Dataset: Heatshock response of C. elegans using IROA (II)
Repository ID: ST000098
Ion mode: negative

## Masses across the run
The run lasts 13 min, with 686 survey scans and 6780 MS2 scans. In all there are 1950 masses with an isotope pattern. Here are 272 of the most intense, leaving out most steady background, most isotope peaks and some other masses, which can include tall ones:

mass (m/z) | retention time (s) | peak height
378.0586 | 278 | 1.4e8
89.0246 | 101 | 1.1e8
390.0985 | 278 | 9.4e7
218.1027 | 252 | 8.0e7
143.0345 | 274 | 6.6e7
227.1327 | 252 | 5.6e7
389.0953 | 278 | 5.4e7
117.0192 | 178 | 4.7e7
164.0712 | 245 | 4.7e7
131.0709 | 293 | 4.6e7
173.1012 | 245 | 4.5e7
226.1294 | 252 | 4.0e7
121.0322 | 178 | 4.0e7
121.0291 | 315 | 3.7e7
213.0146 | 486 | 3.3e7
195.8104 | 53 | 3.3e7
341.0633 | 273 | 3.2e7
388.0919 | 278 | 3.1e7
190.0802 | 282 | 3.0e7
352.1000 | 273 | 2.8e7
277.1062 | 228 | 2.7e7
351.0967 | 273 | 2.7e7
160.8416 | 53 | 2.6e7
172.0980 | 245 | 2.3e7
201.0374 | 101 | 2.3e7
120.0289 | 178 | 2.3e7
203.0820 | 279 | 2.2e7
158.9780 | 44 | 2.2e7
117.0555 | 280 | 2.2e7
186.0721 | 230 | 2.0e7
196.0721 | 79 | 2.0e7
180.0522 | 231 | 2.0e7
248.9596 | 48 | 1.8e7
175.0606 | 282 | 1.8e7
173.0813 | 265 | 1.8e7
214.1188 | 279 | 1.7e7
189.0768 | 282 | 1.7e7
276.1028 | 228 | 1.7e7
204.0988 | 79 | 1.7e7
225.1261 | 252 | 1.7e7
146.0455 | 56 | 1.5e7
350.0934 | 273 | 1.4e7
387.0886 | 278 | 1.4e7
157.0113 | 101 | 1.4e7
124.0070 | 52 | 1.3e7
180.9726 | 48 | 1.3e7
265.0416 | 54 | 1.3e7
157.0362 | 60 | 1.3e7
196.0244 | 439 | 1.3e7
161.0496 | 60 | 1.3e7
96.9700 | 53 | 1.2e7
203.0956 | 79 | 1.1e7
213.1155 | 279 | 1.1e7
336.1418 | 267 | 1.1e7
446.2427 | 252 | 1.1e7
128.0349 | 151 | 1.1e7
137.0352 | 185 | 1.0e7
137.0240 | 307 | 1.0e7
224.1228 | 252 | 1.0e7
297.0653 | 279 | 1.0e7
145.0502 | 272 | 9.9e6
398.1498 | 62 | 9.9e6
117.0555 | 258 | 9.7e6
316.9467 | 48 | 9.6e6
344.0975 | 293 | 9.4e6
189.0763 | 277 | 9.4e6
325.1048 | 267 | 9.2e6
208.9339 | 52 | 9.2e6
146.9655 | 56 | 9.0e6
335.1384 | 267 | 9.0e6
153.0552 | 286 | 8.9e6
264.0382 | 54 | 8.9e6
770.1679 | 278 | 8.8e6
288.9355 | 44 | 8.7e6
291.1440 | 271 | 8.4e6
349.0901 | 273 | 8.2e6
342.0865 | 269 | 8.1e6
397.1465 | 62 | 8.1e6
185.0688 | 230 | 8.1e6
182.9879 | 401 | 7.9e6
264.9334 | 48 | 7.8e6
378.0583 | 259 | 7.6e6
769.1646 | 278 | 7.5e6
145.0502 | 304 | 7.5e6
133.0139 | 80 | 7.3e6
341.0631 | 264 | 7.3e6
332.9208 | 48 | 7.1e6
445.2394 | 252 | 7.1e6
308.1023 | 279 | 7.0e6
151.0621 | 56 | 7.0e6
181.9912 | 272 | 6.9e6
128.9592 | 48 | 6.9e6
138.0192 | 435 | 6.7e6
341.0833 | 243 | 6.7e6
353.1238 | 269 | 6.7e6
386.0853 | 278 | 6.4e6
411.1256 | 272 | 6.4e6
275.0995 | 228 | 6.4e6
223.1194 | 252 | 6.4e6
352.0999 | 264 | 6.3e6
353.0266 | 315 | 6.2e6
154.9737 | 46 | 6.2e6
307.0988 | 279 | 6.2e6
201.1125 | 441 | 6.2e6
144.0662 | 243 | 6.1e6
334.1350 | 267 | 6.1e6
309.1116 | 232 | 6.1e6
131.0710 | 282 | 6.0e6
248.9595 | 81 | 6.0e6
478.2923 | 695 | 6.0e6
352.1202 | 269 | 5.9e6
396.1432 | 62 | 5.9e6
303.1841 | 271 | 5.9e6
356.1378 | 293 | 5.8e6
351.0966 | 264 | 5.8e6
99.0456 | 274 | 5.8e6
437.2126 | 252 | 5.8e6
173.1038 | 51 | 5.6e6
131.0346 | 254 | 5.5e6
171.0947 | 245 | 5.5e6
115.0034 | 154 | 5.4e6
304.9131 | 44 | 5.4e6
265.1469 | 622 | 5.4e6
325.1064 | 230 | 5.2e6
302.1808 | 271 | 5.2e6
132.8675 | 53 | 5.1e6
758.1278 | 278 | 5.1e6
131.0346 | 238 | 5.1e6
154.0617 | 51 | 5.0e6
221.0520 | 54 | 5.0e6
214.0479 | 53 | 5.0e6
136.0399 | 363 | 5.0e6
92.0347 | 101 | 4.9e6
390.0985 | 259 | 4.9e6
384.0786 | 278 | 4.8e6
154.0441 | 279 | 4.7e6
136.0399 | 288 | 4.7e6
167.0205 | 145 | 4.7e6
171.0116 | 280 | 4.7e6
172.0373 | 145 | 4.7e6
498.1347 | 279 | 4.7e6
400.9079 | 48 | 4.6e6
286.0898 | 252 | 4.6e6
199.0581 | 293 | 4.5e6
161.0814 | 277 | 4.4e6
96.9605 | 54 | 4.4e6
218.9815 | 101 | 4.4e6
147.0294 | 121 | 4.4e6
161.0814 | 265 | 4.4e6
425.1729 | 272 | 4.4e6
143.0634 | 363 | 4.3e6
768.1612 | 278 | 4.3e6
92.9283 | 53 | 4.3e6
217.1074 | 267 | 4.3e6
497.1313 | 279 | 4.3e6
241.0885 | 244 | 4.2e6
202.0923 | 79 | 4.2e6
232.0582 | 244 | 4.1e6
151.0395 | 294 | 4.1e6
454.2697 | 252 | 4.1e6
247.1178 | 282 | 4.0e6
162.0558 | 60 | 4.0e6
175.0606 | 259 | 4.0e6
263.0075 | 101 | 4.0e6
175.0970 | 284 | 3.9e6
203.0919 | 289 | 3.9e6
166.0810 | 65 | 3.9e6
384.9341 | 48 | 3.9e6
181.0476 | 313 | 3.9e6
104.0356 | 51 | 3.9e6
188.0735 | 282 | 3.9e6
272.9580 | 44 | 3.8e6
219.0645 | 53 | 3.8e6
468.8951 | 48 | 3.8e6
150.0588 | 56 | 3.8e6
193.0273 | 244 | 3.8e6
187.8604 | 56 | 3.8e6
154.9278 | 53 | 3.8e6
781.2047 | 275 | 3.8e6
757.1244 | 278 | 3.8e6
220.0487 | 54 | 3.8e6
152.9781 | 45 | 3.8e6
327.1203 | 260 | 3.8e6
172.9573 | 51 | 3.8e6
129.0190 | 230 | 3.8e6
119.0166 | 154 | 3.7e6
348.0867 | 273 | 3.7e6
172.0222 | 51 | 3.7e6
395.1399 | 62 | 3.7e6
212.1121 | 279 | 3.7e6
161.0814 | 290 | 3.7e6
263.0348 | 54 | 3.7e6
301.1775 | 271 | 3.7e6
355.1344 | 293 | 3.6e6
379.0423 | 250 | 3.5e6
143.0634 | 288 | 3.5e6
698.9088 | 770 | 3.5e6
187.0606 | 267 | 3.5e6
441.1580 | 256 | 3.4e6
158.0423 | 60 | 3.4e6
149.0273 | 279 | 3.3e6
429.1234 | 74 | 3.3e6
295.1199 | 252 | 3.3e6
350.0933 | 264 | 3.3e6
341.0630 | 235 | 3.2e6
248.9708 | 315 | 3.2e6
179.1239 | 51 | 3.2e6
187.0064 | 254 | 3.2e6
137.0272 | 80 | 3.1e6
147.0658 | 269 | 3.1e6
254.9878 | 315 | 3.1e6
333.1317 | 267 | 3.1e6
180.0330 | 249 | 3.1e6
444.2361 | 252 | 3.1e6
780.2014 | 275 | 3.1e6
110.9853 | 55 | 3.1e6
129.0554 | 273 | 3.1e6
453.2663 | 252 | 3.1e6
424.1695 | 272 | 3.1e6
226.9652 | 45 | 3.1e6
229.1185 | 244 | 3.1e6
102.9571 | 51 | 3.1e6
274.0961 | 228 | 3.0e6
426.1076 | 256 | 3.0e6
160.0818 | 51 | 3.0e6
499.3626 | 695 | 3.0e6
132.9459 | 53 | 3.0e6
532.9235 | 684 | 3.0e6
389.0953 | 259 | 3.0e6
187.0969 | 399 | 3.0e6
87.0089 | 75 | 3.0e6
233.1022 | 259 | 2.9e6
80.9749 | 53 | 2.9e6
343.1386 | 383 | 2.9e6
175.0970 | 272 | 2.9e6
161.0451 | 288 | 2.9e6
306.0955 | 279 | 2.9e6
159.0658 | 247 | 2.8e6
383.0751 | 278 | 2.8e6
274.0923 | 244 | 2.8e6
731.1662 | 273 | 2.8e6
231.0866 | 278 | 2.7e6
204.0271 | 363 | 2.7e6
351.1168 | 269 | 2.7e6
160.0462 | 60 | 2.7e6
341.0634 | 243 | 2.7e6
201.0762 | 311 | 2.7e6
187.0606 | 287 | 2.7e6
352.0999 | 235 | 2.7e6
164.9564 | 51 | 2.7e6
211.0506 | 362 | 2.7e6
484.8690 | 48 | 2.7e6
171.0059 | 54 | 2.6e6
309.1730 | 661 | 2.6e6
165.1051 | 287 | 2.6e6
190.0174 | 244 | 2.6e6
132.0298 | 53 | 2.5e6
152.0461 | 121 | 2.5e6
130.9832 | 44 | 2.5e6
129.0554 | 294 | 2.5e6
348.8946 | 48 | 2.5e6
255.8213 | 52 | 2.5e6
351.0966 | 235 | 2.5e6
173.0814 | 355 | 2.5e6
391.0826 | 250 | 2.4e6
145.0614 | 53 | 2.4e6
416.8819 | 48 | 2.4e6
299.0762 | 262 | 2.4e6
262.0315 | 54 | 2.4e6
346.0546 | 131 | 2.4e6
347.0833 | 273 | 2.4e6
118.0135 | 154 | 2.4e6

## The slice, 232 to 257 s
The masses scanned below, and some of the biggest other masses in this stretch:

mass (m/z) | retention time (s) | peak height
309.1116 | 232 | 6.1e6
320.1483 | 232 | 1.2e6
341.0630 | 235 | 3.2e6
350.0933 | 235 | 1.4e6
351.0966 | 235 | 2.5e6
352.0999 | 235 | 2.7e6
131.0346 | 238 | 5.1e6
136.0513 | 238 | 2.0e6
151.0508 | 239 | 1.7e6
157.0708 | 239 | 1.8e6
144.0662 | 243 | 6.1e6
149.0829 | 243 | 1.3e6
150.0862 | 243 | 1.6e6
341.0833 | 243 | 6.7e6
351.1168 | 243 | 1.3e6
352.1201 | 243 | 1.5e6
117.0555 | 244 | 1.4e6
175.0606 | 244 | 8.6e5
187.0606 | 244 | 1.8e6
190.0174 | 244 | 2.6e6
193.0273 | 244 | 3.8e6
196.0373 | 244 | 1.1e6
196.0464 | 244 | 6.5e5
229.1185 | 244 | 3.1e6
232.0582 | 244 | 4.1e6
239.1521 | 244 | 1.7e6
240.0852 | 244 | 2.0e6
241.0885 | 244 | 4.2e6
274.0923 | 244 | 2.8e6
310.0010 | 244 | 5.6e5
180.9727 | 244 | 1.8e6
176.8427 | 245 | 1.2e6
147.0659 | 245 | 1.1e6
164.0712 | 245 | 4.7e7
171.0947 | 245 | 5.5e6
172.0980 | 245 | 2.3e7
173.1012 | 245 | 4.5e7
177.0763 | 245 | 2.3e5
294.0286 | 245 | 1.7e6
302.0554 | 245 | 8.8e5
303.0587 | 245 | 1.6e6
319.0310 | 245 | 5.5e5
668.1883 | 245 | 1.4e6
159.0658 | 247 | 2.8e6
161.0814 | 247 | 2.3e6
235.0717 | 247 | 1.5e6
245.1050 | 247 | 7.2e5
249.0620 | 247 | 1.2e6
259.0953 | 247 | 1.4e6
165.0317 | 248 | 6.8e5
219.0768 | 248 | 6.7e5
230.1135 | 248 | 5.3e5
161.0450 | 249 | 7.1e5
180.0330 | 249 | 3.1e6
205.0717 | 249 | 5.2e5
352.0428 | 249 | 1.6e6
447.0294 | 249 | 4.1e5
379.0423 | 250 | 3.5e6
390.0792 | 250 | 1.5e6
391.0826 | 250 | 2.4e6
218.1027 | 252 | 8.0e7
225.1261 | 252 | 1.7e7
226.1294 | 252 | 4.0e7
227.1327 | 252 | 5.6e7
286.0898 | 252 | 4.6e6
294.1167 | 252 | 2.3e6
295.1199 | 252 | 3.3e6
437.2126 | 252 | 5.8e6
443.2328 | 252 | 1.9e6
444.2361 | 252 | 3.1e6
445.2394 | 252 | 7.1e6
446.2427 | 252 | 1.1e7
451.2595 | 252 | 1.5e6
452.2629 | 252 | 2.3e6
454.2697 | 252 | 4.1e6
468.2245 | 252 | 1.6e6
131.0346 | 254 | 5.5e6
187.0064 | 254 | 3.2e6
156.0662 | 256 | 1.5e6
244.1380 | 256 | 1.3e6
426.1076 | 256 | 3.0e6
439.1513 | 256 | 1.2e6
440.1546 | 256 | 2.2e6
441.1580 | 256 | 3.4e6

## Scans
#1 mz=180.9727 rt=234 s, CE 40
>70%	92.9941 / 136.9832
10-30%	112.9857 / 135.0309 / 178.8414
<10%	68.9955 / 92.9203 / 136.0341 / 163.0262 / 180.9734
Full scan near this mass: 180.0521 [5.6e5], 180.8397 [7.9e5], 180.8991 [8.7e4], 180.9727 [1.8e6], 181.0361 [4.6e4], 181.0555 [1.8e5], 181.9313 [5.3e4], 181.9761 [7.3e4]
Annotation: Reads as inorganic or metal-containing ion.

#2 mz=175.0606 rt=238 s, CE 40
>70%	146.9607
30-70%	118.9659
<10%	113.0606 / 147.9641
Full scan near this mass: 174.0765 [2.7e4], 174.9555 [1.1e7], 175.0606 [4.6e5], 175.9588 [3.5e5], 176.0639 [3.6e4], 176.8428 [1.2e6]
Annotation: Ion formula C7H11O5-; adduct and structure open. This scan alone may not settle the call. Much of the strong signal is not assigned to this ion. The spectrum may be mixed.

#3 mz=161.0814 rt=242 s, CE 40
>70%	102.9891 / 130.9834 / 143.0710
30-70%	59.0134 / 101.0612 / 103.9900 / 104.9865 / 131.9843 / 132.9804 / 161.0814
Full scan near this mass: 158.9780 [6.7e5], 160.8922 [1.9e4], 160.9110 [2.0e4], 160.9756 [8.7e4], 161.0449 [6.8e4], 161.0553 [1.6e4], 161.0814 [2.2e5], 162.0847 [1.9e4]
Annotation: Ion formula C7H13O4-; adduct and structure open. Much of the strong signal is not assigned to this ion. The spectrum may be mixed.

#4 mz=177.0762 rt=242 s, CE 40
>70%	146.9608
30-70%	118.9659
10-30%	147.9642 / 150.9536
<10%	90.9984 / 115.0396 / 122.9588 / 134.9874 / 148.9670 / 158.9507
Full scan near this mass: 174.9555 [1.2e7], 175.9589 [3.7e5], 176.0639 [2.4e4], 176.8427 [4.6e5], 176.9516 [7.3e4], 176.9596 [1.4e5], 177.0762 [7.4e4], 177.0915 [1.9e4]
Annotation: Best ion formula, uncertain: C7H13O5-. This ion alone may not settle the call. Much of the strong signal is not assigned to this ion. The spectrum may be mixed.

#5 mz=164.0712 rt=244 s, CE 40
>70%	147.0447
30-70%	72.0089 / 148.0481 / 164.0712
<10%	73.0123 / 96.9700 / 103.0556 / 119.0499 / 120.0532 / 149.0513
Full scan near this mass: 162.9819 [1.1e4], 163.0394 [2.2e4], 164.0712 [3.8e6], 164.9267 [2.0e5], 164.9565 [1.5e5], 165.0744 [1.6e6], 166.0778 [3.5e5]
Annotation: Neutral losses: NH3 to 147.0447.

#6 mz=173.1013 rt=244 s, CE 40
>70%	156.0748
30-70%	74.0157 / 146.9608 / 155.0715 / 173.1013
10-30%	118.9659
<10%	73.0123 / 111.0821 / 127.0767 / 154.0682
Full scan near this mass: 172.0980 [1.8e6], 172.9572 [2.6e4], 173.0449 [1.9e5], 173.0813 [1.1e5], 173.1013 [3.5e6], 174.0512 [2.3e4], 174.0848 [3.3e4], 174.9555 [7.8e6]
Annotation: Reads as inorganic or metal-containing ion. This scan alone may not settle the call.

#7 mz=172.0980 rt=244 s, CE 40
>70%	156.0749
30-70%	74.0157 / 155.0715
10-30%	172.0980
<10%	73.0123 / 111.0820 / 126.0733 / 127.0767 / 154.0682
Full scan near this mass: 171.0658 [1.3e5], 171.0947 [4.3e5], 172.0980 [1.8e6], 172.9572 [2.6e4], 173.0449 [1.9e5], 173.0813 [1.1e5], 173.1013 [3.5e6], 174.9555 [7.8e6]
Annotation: Neutral losses: NH3 to 155.0715.

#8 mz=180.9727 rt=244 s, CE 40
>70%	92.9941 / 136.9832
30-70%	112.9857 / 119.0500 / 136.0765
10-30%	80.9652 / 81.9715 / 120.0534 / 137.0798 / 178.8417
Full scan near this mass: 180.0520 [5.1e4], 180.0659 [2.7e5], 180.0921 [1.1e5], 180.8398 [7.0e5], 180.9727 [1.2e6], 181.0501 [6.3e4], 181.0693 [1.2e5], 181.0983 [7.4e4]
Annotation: Neutral losses: CO2 to 136.9832.

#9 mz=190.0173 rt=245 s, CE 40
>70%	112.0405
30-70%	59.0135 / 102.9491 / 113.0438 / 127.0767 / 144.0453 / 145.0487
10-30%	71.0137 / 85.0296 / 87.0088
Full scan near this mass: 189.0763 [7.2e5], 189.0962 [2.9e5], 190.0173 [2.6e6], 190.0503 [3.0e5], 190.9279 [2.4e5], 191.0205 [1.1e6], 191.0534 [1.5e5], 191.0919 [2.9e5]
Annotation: No annotation.

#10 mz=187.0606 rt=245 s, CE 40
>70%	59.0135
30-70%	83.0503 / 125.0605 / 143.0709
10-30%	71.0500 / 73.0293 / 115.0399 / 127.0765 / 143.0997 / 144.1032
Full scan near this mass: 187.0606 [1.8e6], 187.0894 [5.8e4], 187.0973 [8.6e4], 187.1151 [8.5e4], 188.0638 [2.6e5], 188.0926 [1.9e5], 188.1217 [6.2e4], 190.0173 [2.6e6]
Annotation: Likely formula C8H12O5 ([M-H]-, ion C8H11O5-).
Annotated peaks: 143.0709 C7H11O3-; 125.0605 C7H9O2-; 115.0399 C5H7O3-; 83.0503 C5H7O-; 73.0293 C3H5O2-; 71.0500 C4H7O-; 59.0135 C2H3O2-

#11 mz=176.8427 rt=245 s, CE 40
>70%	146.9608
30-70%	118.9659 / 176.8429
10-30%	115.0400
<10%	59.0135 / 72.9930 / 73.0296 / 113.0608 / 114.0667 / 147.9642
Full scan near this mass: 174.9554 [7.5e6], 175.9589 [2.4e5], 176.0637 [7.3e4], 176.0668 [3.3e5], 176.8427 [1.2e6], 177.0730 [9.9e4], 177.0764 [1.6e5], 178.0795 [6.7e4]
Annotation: Unknown.

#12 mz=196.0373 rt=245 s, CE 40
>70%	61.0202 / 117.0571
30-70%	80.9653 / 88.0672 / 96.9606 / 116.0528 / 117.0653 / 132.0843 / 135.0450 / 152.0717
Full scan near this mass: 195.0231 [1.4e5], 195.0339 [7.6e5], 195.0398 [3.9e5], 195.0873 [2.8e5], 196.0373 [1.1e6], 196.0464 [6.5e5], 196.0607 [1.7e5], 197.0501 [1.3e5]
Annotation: Not annotated.

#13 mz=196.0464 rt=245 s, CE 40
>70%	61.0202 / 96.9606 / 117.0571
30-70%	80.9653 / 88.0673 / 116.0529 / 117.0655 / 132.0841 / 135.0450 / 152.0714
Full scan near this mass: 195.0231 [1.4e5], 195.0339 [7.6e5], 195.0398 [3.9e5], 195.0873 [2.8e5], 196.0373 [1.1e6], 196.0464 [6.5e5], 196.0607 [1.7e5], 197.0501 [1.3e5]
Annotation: Unassigned. The spectrum may be mixed.

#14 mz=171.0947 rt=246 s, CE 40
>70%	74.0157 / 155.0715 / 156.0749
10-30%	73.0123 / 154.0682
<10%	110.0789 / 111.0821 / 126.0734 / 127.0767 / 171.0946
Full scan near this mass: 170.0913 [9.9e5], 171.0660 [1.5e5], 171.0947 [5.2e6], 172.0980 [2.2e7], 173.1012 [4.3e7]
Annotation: Neutral losses: NH3 to 154.0682.

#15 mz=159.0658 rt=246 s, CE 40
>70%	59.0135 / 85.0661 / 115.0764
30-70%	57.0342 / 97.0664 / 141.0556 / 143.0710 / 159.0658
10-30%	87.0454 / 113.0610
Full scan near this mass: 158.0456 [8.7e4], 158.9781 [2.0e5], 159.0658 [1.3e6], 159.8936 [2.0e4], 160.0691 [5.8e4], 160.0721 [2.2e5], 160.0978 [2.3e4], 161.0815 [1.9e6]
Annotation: Ion formula C7H11O4-; adduct and structure open.
Annotated peaks: 159.0658 C7H11O4- (precursor); 141.0556 C7H9O3-; 115.0764 C6H11O2-; 113.0610 C6H9O2-; 97.0664 C6H9O-; 87.0454 C4H7O2-; 85.0661 C5H9O-; 59.0135 C2H3O2-; 57.0342 C3H5O-

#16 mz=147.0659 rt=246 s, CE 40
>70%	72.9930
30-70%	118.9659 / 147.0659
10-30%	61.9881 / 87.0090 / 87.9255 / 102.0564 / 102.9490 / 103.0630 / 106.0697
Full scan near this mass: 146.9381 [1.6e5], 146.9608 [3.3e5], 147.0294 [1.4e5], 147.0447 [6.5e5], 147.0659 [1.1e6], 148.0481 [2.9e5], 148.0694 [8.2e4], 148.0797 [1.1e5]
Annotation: Ion formula C6H11O4-; adduct and structure open. The spectrum may be mixed.

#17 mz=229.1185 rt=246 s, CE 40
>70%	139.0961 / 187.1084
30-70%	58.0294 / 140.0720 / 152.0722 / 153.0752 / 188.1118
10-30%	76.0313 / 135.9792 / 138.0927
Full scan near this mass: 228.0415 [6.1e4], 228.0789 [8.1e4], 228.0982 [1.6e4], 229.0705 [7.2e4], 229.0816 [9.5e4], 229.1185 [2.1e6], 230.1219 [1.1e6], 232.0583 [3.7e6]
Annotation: Neutral losses: C2H2O to 187.1084.

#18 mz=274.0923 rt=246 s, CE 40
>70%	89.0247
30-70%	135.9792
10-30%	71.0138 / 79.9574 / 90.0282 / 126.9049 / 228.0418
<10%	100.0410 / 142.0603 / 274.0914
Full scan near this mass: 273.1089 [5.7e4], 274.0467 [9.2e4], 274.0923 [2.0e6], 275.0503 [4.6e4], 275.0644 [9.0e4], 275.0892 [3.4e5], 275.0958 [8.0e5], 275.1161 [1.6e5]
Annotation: Neutral losses: C8H13NO5 to 71.0138.

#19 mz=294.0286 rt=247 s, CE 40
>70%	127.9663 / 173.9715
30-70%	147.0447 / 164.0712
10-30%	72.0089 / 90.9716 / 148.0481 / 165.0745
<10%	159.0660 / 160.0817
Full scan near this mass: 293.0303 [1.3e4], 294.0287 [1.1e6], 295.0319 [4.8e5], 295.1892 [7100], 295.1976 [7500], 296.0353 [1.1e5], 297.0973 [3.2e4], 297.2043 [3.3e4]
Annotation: Not annotated.

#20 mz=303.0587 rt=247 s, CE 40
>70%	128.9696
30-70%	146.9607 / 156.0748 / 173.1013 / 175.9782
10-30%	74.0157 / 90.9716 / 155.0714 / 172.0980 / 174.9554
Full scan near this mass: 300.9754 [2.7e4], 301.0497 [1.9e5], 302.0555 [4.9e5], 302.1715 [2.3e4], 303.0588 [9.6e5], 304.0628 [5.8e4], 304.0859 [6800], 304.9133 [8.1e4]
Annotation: No confident match or formula.

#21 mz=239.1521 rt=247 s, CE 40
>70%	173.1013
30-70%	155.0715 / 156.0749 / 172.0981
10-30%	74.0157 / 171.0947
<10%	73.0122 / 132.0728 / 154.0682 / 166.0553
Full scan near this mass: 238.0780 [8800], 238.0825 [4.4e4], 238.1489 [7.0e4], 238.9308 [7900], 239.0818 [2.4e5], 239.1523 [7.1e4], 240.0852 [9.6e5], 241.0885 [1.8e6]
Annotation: Not annotated. The spectrum may be mixed.

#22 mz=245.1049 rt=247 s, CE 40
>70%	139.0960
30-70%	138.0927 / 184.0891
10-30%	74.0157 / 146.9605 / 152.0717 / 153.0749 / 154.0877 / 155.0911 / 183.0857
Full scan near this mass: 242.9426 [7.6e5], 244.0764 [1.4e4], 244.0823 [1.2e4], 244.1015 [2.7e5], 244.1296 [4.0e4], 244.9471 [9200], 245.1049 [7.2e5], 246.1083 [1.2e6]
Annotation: Not annotated.

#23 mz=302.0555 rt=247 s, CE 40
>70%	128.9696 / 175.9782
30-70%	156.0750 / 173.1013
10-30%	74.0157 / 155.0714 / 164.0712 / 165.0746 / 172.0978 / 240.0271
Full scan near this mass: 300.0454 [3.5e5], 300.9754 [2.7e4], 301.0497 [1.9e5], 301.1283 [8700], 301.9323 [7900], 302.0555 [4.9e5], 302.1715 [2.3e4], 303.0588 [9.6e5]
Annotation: No confident match or formula.

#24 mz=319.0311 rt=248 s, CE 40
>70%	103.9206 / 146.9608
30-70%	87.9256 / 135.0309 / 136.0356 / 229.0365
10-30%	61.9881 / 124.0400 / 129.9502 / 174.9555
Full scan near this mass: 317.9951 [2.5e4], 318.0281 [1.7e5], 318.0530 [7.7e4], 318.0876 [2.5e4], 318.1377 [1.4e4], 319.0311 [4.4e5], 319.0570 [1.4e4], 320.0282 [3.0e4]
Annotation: Unknown.

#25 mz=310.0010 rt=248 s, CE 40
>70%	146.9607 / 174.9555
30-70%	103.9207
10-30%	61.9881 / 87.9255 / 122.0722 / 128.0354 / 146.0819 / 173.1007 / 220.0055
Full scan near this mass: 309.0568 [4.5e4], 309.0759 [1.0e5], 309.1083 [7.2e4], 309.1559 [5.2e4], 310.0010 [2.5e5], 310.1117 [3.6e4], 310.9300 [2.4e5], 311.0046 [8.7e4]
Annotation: Unassigned.

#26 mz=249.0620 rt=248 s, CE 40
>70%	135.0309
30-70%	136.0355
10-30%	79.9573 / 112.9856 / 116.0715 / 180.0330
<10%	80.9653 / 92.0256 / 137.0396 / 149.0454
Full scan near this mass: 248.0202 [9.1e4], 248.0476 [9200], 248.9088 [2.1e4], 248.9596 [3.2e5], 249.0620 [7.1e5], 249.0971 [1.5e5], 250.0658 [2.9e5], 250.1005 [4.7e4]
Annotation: Unknown.

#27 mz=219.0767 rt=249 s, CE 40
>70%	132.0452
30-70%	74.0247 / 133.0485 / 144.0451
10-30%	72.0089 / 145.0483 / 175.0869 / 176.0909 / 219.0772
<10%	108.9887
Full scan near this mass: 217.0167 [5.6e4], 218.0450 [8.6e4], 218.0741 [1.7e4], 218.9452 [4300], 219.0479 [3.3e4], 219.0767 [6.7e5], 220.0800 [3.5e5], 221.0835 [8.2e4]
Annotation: [M-H]- of C11H12N2O3. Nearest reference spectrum 5-hydroxy-l-tryptophan, NC(Cc1c[nH]c2ccc(O)cc12)C(=O)O; the fit is partial, so an isomer is as likely. Belongs to Organoheterocyclic compounds > Indoles and derivatives.
Annotated peaks: 219.0772 C11H11N2O3- (precursor); 175.0869 C10H11N2O-; 144.0451 C9H6NO-; 132.0452 C8H6NO-; 74.0247 C2H4NO2-; 72.0089 C2H2NO2-

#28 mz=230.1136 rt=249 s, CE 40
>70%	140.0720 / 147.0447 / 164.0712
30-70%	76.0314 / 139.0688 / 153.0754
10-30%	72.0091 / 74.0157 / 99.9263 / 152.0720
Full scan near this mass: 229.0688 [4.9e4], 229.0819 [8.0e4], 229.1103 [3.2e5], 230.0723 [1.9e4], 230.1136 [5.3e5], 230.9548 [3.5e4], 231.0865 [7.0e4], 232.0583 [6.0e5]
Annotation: No confident match or formula.

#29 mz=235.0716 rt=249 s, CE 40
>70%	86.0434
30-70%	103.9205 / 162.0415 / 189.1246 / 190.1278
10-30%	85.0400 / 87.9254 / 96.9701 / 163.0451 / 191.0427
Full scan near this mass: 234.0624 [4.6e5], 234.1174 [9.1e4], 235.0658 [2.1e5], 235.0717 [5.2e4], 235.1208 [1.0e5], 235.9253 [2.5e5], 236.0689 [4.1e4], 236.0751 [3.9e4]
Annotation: Unassigned. The spectrum may be mixed.

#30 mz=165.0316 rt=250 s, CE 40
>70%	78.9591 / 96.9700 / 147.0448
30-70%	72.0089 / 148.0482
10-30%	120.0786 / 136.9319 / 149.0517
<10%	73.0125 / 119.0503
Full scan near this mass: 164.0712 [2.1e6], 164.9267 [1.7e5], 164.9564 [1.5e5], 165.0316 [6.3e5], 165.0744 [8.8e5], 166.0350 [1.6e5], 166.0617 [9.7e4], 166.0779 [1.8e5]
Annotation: Neutral losses: C5H8 to 96.9700. The spectrum may be mixed.

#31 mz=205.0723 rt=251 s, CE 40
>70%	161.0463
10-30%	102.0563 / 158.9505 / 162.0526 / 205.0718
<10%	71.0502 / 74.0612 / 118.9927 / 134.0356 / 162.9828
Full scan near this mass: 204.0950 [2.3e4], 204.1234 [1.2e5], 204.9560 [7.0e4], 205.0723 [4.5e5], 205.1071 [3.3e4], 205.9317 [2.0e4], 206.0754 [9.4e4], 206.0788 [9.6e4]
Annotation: Formula candidates: C9H9N4O2- 0.91. Assuming C9H9N4O2-: fragment formulas: 161.0463 C7H5N4O-, 134.0356 C6H4N3O-.

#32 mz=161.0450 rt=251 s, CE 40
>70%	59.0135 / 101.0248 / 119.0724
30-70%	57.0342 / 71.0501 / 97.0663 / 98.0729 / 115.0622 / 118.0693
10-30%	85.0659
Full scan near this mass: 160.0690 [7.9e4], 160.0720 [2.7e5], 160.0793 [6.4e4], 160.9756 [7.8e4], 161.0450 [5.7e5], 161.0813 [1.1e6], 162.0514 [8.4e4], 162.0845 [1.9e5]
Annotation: Ion formula C6H9O5-; adduct and structure open. The spectrum may be mixed.

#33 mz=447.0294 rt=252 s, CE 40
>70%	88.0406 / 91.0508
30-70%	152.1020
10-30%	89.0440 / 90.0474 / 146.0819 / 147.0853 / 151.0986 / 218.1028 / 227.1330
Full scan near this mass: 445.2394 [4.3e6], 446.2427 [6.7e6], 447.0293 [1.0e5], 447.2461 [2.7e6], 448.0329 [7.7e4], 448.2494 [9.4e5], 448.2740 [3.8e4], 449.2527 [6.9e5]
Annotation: Unassigned. The spectrum may be mixed.

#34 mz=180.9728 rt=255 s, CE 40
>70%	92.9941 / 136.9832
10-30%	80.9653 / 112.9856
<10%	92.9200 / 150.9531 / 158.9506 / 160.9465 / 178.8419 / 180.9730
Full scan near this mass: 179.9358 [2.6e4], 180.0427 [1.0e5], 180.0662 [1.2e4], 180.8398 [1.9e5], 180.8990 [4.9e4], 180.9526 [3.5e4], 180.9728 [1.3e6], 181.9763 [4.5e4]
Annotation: Reads as inorganic or metal-containing ion.

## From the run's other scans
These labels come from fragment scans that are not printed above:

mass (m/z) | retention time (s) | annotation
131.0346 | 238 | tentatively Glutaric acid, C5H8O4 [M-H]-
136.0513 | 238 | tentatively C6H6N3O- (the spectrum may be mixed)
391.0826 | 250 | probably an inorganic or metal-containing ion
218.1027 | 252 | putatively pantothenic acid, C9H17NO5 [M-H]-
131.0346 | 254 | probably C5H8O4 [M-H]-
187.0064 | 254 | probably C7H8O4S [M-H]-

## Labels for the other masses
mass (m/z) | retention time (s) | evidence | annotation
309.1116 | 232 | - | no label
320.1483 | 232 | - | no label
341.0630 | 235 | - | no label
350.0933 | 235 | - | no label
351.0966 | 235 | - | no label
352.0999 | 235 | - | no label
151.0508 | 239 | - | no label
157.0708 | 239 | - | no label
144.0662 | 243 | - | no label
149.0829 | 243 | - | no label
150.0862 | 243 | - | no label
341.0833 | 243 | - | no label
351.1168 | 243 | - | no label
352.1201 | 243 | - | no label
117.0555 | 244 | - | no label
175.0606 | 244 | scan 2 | probably C7H11O5- (the spectrum may be mixed)
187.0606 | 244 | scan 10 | probably C8H12O5 [M-H]-
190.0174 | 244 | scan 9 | no label
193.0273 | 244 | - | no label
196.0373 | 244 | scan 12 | no label
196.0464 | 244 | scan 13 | no label
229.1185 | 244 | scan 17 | no label
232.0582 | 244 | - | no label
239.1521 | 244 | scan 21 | no label
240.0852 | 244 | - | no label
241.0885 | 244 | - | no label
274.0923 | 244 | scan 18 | no label
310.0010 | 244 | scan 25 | no label
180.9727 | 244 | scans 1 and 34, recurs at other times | probably an inorganic or metal-containing ion (perhaps background, or a peak's tail)
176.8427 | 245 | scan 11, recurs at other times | no label (perhaps background, or a peak's tail)
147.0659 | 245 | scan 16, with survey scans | probably an isotope peak of 145.0695, and not the ion that its scan alone suggests
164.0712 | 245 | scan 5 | no label
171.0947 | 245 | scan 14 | no label
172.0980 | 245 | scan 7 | no label
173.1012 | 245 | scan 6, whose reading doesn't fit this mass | no label
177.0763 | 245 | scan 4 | tentatively C7H13O5- (the spectrum may be mixed)
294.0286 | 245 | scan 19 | no label
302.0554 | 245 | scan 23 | no label
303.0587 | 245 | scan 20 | no label
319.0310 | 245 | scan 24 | no label
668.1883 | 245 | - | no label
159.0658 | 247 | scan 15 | C7H11O4-
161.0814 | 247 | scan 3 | probably C7H13O4- (the spectrum may be mixed)
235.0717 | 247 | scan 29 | no label
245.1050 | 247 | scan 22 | no label
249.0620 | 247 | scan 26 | no label
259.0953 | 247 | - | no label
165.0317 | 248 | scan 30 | no label
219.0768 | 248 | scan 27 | tentatively 5-hydroxy-l-tryptophan or an isomer, C11H12N2O3 [M-H]-
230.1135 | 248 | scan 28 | no label
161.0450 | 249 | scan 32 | probably C6H9O5- (the spectrum may be mixed)
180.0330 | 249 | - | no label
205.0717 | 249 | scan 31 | no label
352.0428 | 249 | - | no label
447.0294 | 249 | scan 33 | no label
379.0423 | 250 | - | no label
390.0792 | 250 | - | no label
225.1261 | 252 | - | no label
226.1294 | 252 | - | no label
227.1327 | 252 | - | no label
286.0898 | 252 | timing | probably [M-H+HCOONa]- of the molecule that gives 218.1027 (putatively pantothenic acid)
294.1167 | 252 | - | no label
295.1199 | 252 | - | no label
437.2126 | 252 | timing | probably [2M-H]- of the molecule that gives 218.1027 (putatively pantothenic acid)
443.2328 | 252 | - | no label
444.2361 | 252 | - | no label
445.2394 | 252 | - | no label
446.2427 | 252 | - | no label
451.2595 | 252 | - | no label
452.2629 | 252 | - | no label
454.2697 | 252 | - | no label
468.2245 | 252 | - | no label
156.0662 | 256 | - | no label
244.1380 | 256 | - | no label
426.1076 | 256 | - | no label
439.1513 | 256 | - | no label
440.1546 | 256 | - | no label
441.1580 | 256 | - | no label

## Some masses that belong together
- At 252 s, 3 masses probably come from one molecule, putatively pantothenic acid (C9H17NO5): 218.1027 [M-H]-, 286.0898 [M-H+HCOONa]- and 437.2126 [2M-H]-.